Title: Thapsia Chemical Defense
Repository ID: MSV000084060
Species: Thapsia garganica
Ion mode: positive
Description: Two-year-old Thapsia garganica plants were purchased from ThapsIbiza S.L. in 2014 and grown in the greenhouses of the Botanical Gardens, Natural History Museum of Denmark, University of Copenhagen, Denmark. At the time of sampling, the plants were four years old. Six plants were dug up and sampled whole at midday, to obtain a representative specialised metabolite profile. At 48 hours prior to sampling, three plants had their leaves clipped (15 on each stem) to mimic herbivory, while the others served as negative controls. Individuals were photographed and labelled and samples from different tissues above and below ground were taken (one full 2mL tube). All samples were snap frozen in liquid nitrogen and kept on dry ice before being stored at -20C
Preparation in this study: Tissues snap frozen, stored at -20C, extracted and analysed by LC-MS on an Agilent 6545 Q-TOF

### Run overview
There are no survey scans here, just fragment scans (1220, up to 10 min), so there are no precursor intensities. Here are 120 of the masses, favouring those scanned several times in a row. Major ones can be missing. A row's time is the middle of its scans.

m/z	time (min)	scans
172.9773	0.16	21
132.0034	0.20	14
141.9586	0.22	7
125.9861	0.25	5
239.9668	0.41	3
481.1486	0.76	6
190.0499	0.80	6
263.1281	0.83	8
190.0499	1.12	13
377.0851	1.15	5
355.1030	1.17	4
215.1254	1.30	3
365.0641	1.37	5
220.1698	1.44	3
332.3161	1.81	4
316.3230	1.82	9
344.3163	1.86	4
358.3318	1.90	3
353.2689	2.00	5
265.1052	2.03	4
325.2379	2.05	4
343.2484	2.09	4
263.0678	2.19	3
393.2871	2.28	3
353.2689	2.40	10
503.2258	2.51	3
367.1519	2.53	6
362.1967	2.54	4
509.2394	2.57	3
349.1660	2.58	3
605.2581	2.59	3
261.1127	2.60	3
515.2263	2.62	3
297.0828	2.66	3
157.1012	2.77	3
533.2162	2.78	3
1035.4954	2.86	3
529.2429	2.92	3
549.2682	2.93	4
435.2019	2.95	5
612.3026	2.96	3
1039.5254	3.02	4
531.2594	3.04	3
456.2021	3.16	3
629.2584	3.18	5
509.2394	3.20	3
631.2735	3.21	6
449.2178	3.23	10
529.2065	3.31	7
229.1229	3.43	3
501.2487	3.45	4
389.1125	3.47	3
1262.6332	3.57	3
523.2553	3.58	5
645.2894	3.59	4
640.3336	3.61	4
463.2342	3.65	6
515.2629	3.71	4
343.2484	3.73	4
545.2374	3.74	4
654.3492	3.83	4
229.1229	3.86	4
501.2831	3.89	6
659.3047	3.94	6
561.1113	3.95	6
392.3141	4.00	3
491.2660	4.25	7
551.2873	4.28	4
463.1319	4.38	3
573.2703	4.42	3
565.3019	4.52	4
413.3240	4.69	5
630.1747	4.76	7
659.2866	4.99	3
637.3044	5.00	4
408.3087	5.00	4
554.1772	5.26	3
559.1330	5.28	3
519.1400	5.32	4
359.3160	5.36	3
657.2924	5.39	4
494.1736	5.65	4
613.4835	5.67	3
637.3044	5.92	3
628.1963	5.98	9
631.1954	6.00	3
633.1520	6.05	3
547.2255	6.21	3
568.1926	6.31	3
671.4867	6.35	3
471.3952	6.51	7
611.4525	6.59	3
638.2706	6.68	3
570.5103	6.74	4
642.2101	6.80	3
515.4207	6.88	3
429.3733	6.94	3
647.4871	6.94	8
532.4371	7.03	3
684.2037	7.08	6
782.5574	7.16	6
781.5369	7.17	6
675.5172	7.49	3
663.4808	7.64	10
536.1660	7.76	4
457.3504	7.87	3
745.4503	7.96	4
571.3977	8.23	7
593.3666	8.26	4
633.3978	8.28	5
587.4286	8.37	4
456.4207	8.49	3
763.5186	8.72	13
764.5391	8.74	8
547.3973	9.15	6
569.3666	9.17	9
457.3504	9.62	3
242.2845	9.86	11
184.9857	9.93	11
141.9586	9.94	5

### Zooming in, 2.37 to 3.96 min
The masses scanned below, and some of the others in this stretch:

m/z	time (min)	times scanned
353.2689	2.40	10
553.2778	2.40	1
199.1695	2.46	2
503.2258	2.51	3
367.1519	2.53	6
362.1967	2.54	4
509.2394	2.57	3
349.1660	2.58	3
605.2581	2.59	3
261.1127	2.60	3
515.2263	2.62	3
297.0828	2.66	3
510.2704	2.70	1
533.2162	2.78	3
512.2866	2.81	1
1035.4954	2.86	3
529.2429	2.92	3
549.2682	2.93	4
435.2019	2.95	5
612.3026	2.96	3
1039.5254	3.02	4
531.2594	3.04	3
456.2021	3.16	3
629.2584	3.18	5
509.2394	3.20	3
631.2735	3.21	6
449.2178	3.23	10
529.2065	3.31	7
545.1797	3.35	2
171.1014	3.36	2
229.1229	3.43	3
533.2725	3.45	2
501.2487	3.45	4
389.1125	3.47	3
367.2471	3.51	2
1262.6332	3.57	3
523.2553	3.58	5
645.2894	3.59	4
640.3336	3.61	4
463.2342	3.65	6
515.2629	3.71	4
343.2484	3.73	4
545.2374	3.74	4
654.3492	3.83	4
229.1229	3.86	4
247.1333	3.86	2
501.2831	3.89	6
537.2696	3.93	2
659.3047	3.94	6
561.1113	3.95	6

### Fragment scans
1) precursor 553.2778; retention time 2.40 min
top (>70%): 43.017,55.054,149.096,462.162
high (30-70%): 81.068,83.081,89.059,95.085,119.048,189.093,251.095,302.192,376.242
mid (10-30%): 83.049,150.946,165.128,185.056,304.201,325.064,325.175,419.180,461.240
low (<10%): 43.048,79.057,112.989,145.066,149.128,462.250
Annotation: Low-mass fragments fit 165.128 C11H17O+, 95.085 C7H11+, 89.059 C4H9O2+, 55.054 C4H7+, 43.017 C2H3O+. Commonly read as 89.059 (polyethylene glycol unit), though other structures fit. Formula: undetermined. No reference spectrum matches.

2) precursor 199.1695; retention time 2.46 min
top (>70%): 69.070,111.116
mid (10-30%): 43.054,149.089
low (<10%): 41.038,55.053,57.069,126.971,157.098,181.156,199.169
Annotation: The ion is C12H23O2+. (p = 1.00).
Fragment ions:
43.054: C3H7+ (loss of C9H16O2)
55.053: C4H7+ (loss of C8H16O2)
57.069: C4H9+ (loss of C8H14O2)
69.070: C5H9+ (loss of C7H14O2)
111.116: C8H15+ (loss of C4H8O2)
199.169: C12H23O2+ precursor

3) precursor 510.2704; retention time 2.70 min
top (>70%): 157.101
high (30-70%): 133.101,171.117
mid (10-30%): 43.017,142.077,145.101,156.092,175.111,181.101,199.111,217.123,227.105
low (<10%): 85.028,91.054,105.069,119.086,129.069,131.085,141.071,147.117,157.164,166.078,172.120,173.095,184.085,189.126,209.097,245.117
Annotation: Likely formula C26H36O9 ([M+NH4]+, ion C26H40NO9+). (p = 0.97).
Fragment ions:
43.017: C2H3O+
85.028: C4H5O2+
91.054: C7H7+
105.069: C8H9+
119.086: C9H11+
131.085: C10H11+
133.101: C10H13+
142.077: C11H10+•
145.101: C11H13+
147.117: C11H15+
156.092: C12H12+•
157.101: C12H13+
171.117: C13H15+
175.111: C12H15O+
181.101: C14H13+
189.126: C13H17O+
199.111: C14H15O+
209.097: C15H13O+
217.123: C14H17O2+
227.105: C15H15O2+
245.117: C15H17O3+

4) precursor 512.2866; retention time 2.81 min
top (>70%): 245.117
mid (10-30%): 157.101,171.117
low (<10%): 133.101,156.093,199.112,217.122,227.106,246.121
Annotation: Likely formula C26H38O9 ([M+NH4]+, ion C26H42NO9+). (p = 0.97).
Fragment ions:
157.101: C12H13+
171.117: C13H15+
217.122: C14H17O2+
227.106: C15H15O2+
245.117: C15H17O3+

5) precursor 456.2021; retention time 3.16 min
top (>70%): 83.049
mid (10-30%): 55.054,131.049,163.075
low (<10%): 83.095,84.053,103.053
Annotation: Likely formula C25H26O7 ([M+NH4]+, ion C25H30NO7+). This ion alone may not settle the call. (p = 0.86).
Fragment ions:
55.054: C4H7+
83.049: C5H7O+
131.049: C9H7O+
163.075: C10H11O2+

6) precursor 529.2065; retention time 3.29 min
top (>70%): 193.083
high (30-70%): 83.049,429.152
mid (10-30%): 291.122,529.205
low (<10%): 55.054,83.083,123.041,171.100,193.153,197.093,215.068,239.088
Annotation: [M+Na]+ of C26H34O10, probably Neohelmanthicin A, CC=C(C)C(=O)OC(c1cc(OC)c2c(c1)OCO2)C(C)OC(=O)C(C)(O)C(C)OC(=O)C(C)=CC. (p = 0.73). Likely class: Benzodioxoles.
Ranked candidates for C26H34O10 [M+Na]+:
0.73 Neohelmanthicin A, CC=C(C)C(=O)OC(c1cc(OC)c2c(c1)OCO2)C(C)OC(=O)C(C)(O)C(C)OC(=O)C(C)=CC
0.03 CC=C(C)C(=O)OC(c1cc(OC)c2c(c1)OCO2)C(C)OC(=O)C(C)(OC(=O)C(C)=CC)C(C)O
0.24 something else
Fragment ions:
55.054: C4H7+ (piece *C(C)=CC)
83.049: C5H7O+ (piece *C(=O)C(C)=CC)
193.083: C9H14NaO3+
239.088: C10H16NaO5+
291.122: C16H19O5+ (piece *C(C)C(OC(=O)C(C)=CC)c1cc(OC)c2c(c1)OCO2)
529.205: C26H34NaO10+ precursor

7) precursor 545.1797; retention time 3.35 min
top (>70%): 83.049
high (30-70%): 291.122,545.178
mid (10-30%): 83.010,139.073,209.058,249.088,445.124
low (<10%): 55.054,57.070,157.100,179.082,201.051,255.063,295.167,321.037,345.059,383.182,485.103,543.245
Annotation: Appears at about the same time as scan 6, and together they fit one molecule, C26H34O10, as [M+Na]+ there and [M+K]+ here. Tentatively Neohelmanthicin A, CC=C(C)C(=O)OC(c1cc(OC)c2c(c1)OCO2)C(C)OC(=O)C(C)(O)C(C)OC(=O)C(C)=CC (C26H34O10, [M+K]+). (p = 0.69).
Ranked candidates for C26H34O10 [M+K]+:
0.69 Neohelmanthicin A, CC=C(C)C(=O)OC(c1cc(OC)c2c(c1)OCO2)C(C)OC(=O)C(C)(O)C(C)OC(=O)C(C)=CC
0.31 something else
Fragment ions:
55.054: C4H7+
83.049: C5H7O+
157.100: C12H13+
179.082: C9H16KO+
249.088: C12H18KO3+
291.122: C16H19O5+
321.037: C13H14KO7+
445.124: C21H26KO8+ (loss of C5H8O2)
545.178: C26H34KO10+ precursor

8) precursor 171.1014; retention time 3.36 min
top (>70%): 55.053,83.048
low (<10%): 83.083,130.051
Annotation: The ion is C9H15O3+. May be an in-source fragment. (p = 0.99).
Fragment ions:
55.053: C4H7+ (loss of C5H8O3)
83.048: C5H7O+ (loss of C4H8O2)

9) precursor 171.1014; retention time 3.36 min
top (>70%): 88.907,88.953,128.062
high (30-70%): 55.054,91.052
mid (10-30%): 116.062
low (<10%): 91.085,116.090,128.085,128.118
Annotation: The ion is C9H15O3+. This scan alone may not settle the call. Much of the strong signal is not assigned to this ion.

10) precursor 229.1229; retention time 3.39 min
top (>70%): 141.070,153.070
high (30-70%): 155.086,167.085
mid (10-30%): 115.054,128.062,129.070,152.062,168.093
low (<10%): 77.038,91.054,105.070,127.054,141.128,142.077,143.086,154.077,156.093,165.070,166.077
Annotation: The ion is C15H17O2+. (p = 1.00).
Fragment ions:
91.054: C7H7+ (loss of C8H10O2)
115.054: C9H7+ (loss of C6H10O2)
127.054: C10H7+ (loss of C5H10O2)
128.062: C10H8+•
129.070: C10H9+ (loss of C5H8O2)
141.070: C11H9+ (loss of C4H8O2)
143.086: C11H11+ (loss of C4H6O2)
152.062: C12H8+•
153.070: C12H9+ (loss of C3H8O2)
155.086: C12H11+ (loss of C3H6O2)
165.070: C13H9+
167.085: C13H11+ (loss of C2H6O2)
168.093: C13H12+•

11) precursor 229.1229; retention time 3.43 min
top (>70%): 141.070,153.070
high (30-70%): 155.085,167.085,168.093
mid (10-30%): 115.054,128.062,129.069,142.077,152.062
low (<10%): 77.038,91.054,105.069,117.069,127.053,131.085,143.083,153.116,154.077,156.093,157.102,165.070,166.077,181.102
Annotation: The ion is C15H17O2+. (p = 1.00).
Fragment ions:
91.054: C7H7+ (loss of C8H10O2)
105.069: C8H9+ (loss of C7H8O2)
115.054: C9H7+ (loss of C6H10O2)
128.062: C10H8+•
129.069: C10H9+ (loss of C5H8O2)
141.070: C11H9+ (loss of C4H8O2)
142.077: C11H10+•
152.062: C12H8+•
153.070: C12H9+ (loss of C3H8O2)
155.085: C12H11+ (loss of C3H6O2)
165.070: C13H9+
167.085: C13H11+ (loss of C2H6O2)
168.093: C13H12+•

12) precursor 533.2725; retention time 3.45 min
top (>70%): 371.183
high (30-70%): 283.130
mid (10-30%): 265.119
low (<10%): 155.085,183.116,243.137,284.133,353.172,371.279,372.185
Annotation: Best ion formula, uncertain: C27H42NaO9+. (p = 0.83).
Fragment ions:
183.116: C14H15+
265.119: C16H18NaO2+
353.172: C20H26NaO4+ (loss of C7H16O5)
371.183: C20H28NaO5+ (loss of C7H14O4)

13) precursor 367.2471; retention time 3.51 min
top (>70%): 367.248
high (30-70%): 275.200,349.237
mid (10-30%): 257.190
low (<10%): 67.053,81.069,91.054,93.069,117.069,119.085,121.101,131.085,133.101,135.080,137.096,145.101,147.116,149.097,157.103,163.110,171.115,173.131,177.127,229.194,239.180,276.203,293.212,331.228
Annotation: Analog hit: FA 18:2;O3 | [M+H-H2O]+ | delta +56.0262 | +C3H4O. That gives C21H35O5+. The link is tentative.
Fragment ions:
67.053: C5H7+
81.069: C6H9+
91.054: C7H7+
93.069: C7H9+
117.069: C9H9+
119.085: C9H11+
121.101: C9H13+
131.085: C10H11+
133.101: C10H13+
135.080: C9H11O+
137.096: C9H13O+
145.101: C11H13+
147.116: C11H15+
149.097: C10H13O+
163.110: C11H15O+
171.115: C13H15+
173.131: C13H17+ (loss of C8H18O5)
177.127: C12H17O+ (loss of C9H18O4)
229.194: C17H25+ (loss of C4H10O5)
239.180: C18H23+
257.190: C18H25O+
275.200: C18H27O2+ (loss of C3H8O3)
293.212: C18H29O3+ (loss of C3H6O2)
331.228: C21H31O3+ (loss of 2 H2O)
349.237: C21H33O4+ (loss of H2O)
367.248: C21H35O5+ precursor

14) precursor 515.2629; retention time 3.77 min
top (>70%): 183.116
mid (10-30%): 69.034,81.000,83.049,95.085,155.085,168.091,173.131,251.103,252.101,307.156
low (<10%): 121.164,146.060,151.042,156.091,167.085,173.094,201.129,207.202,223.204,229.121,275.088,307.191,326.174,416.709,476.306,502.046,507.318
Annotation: Low-mass fragments fit 155.085 C12H11+, 95.085 C7H11+, 69.034 C4H5O+. Formula: undetermined. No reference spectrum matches.

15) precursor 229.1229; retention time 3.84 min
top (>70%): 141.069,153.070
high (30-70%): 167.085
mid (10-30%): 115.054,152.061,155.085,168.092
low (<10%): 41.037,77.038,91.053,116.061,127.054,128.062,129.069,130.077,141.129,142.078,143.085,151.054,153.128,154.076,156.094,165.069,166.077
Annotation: The ion is C15H17O2+. (p = 1.00).
Fragment ions:
77.038: C6H5+ (loss of C9H12O2)
115.054: C9H7+ (loss of C6H10O2)
127.054: C10H7+ (loss of C5H10O2)
129.069: C10H9+ (loss of C5H8O2)
141.069: C11H9+ (loss of C4H8O2)
152.061: C12H8+•
153.070: C12H9+ (loss of C3H8O2)
155.085: C12H11+ (loss of C3H6O2)
165.069: C13H9+
167.085: C13H11+ (loss of C2H6O2)
168.092: C13H12+•

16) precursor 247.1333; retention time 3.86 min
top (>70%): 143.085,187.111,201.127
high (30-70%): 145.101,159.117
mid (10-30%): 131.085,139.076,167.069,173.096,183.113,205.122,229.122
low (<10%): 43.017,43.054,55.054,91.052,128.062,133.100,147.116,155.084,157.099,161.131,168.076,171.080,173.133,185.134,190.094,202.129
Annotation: Likely formula C15H18O3 ([M+H]+, ion C15H19O3+). (p = 0.85).
Ranked candidates:
0.14 8-Epi-Xanthatine, C=C1C(=O)OC2CC(C)C(C=CC(C)=O)=CCC12 as [M+H]+
0.03 C=C1C(=O)OC2C1CCC(C)C(CCC(=O)O)C2(C)O as [M+H-2H2O]+
0.83 something else
Fragment ions:
43.017: C2H3O+
43.054: C3H7+
55.054: C4H7+ (loss of C11H12O3)
131.085: C10H11+ (loss of C5H8O3)
133.100: C10H13+ (loss of C5H6O3)
139.076: C8H11O2+ (loss of C7H8O)
143.085: C11H11+ (loss of C4H8O3)
145.101: C11H13+ (loss of C4H6O3)
147.116: C11H15+ (loss of C4H4O3)
155.084: C12H11+ (loss of C3H8O3)
159.117: C12H15+ (loss of C3H4O3)
161.131: C12H17+ (loss of C3H2O3)
167.069: C9H11O3+ (loss of C6H8)
171.080: C12H11O+ (loss of C3H8O2)
173.096: C12H13O+ (loss of C3H6O2)
173.133: C13H17+ (loss of C2H2O3)
187.111: C13H15O+ (loss of C2H4O2)
201.127: C14H17O+ (loss of CH2O2)
205.122: C13H17O2+ (loss of C2H2O)
229.122: C15H17O2+ (loss of H2O)

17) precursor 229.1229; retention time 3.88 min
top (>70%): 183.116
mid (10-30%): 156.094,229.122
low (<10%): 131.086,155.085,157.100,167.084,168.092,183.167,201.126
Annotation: The ion is C15H17O2+. (p = 1.00).
Fragment ions:
156.094: C12H12+•
183.116: C14H15+ (loss of CH2O2)
201.126: C14H17O+ (loss of CO)
229.122: C15H17O2+ precursor

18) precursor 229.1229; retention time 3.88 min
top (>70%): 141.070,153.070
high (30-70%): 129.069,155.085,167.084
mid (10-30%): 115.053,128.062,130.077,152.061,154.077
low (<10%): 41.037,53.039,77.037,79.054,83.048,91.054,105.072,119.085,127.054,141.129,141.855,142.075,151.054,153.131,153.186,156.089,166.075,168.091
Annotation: The ion is C15H17O2+. (p = 1.00).
Fragment ions:
53.039: C4H5+ (loss of C11H12O2)
79.054: C6H7+ (loss of C9H10O2)
91.054: C7H7+ (loss of C8H10O2)
115.053: C9H7+ (loss of C6H10O2)
119.085: C9H11+ (loss of C6H6O2)
127.054: C10H7+ (loss of C5H10O2)
128.062: C10H8+•
129.069: C10H9+ (loss of C5H8O2)
130.077: C10H10+•
141.070: C11H9+ (loss of C4H8O2)
151.054: C12H7+
152.061: C12H8+•
153.070: C12H9+ (loss of C3H8O2)
154.077: C12H10+•
155.085: C12H11+ (loss of C3H6O2)
167.084: C13H11+ (loss of C2H6O2)

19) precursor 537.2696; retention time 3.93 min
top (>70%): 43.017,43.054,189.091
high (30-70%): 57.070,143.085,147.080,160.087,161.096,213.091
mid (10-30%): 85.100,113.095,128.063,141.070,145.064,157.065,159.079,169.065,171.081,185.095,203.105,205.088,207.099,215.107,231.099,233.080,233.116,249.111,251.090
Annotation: Likely formula C28H40O10 ([M+H]+, ion C28H41O10+). (p = 0.91).
Fragment ions:
43.017: C2H3O+
43.054: C3H7+
57.070: C4H9+
85.100: C6H13+
113.095: C7H13O+
128.063: C10H8+•
141.070: C11H9+
143.085: C11H11+
145.064: C10H9O+
147.080: C10H11O+
157.065: C11H9O+
159.079: C11H11O+
160.087: C11H12O+•
161.096: C11H13O+
169.065: C12H9O+
171.081: C12H11O+
185.095: C13H13O+
189.091: C12H13O2+
203.105: C13H15O2+
213.091: C14H13O2+
215.107: C14H15O2+
231.099: C14H15O3+
233.080: C13H13O4+
233.116: C14H17O3+
249.111: C14H17O4+
251.090: C13H15O5+

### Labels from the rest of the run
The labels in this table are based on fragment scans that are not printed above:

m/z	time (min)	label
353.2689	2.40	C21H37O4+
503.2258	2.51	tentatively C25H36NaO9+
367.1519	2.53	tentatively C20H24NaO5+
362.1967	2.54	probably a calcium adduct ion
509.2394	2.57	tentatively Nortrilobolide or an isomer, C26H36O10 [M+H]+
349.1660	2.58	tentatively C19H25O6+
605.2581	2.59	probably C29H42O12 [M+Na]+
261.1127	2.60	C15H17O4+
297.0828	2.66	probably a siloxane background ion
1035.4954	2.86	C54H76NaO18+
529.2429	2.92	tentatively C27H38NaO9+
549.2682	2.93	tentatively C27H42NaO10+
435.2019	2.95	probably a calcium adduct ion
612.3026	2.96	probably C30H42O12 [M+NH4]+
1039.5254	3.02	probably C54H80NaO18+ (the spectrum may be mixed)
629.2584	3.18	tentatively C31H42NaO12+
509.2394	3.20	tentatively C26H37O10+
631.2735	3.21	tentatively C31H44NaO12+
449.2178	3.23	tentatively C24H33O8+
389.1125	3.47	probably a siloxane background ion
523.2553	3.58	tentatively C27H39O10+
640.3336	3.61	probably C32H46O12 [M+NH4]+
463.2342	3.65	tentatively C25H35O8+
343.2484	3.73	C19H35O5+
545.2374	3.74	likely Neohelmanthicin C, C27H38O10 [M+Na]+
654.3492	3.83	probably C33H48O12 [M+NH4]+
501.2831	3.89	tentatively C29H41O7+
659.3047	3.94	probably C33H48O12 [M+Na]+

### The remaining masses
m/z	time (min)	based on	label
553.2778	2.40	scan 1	unknown
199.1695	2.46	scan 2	C12H23O2+
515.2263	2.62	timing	probably [M+Na]+ of the molecule that gives 510.2704 (C26H36O9)
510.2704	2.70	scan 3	probably C26H36O9 [M+NH4]+
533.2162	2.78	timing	probably [M+K]+ of the molecule that gives 512.2866 (C26H38O9)
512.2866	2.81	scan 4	probably C26H38O9 [M+NH4]+
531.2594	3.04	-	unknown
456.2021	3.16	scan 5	probably C25H26O7 [M+NH4]+
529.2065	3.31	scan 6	likely Neohelmanthicin A, C26H34O10 [M+Na]+
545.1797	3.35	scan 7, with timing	probably [M+K]+ of the molecule that gives 529.2065 (likely Neohelmanthicin A)
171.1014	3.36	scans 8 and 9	C9H15O3+
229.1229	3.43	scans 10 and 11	C15H17O2+
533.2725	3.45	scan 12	tentatively C27H42NaO9+
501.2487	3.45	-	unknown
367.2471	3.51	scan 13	C21H35O5+
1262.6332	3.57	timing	probably [2M+NH4]+ of the molecule that gives 640.3336 (C32H46O12)
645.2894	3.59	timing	probably [M+Na]+ of the molecule that gives 640.3336 (C32H46O12)
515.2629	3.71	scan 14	unknown
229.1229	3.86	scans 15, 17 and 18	C15H17O2+
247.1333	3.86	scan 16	probably C15H18O3 [M+H]+
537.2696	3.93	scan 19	probably C28H40O10 [M+H]+
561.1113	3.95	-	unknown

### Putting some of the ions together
- At 2.70 min, 2 masses probably come from one molecule, C26H36O9: 510.2704 [M+NH4]+ and 515.2263 [M+Na]+.
- At 2.81 min, 2 masses probably come from one molecule, C26H38O9: 512.2866 [M+NH4]+ and 533.2162 [M+K]+.
- At 3.31 min, 2 masses probably come from one molecule, likely Neohelmanthicin A (C26H34O10): 529.2065 [M+Na]+ and 545.1797 [M+K]+.
- At 3.61 min, 3 masses probably come from one molecule, C32H46O12: 640.3336 [M+NH4]+, 645.2894 [M+Na]+ and 1262.6332 [2M+NH4]+.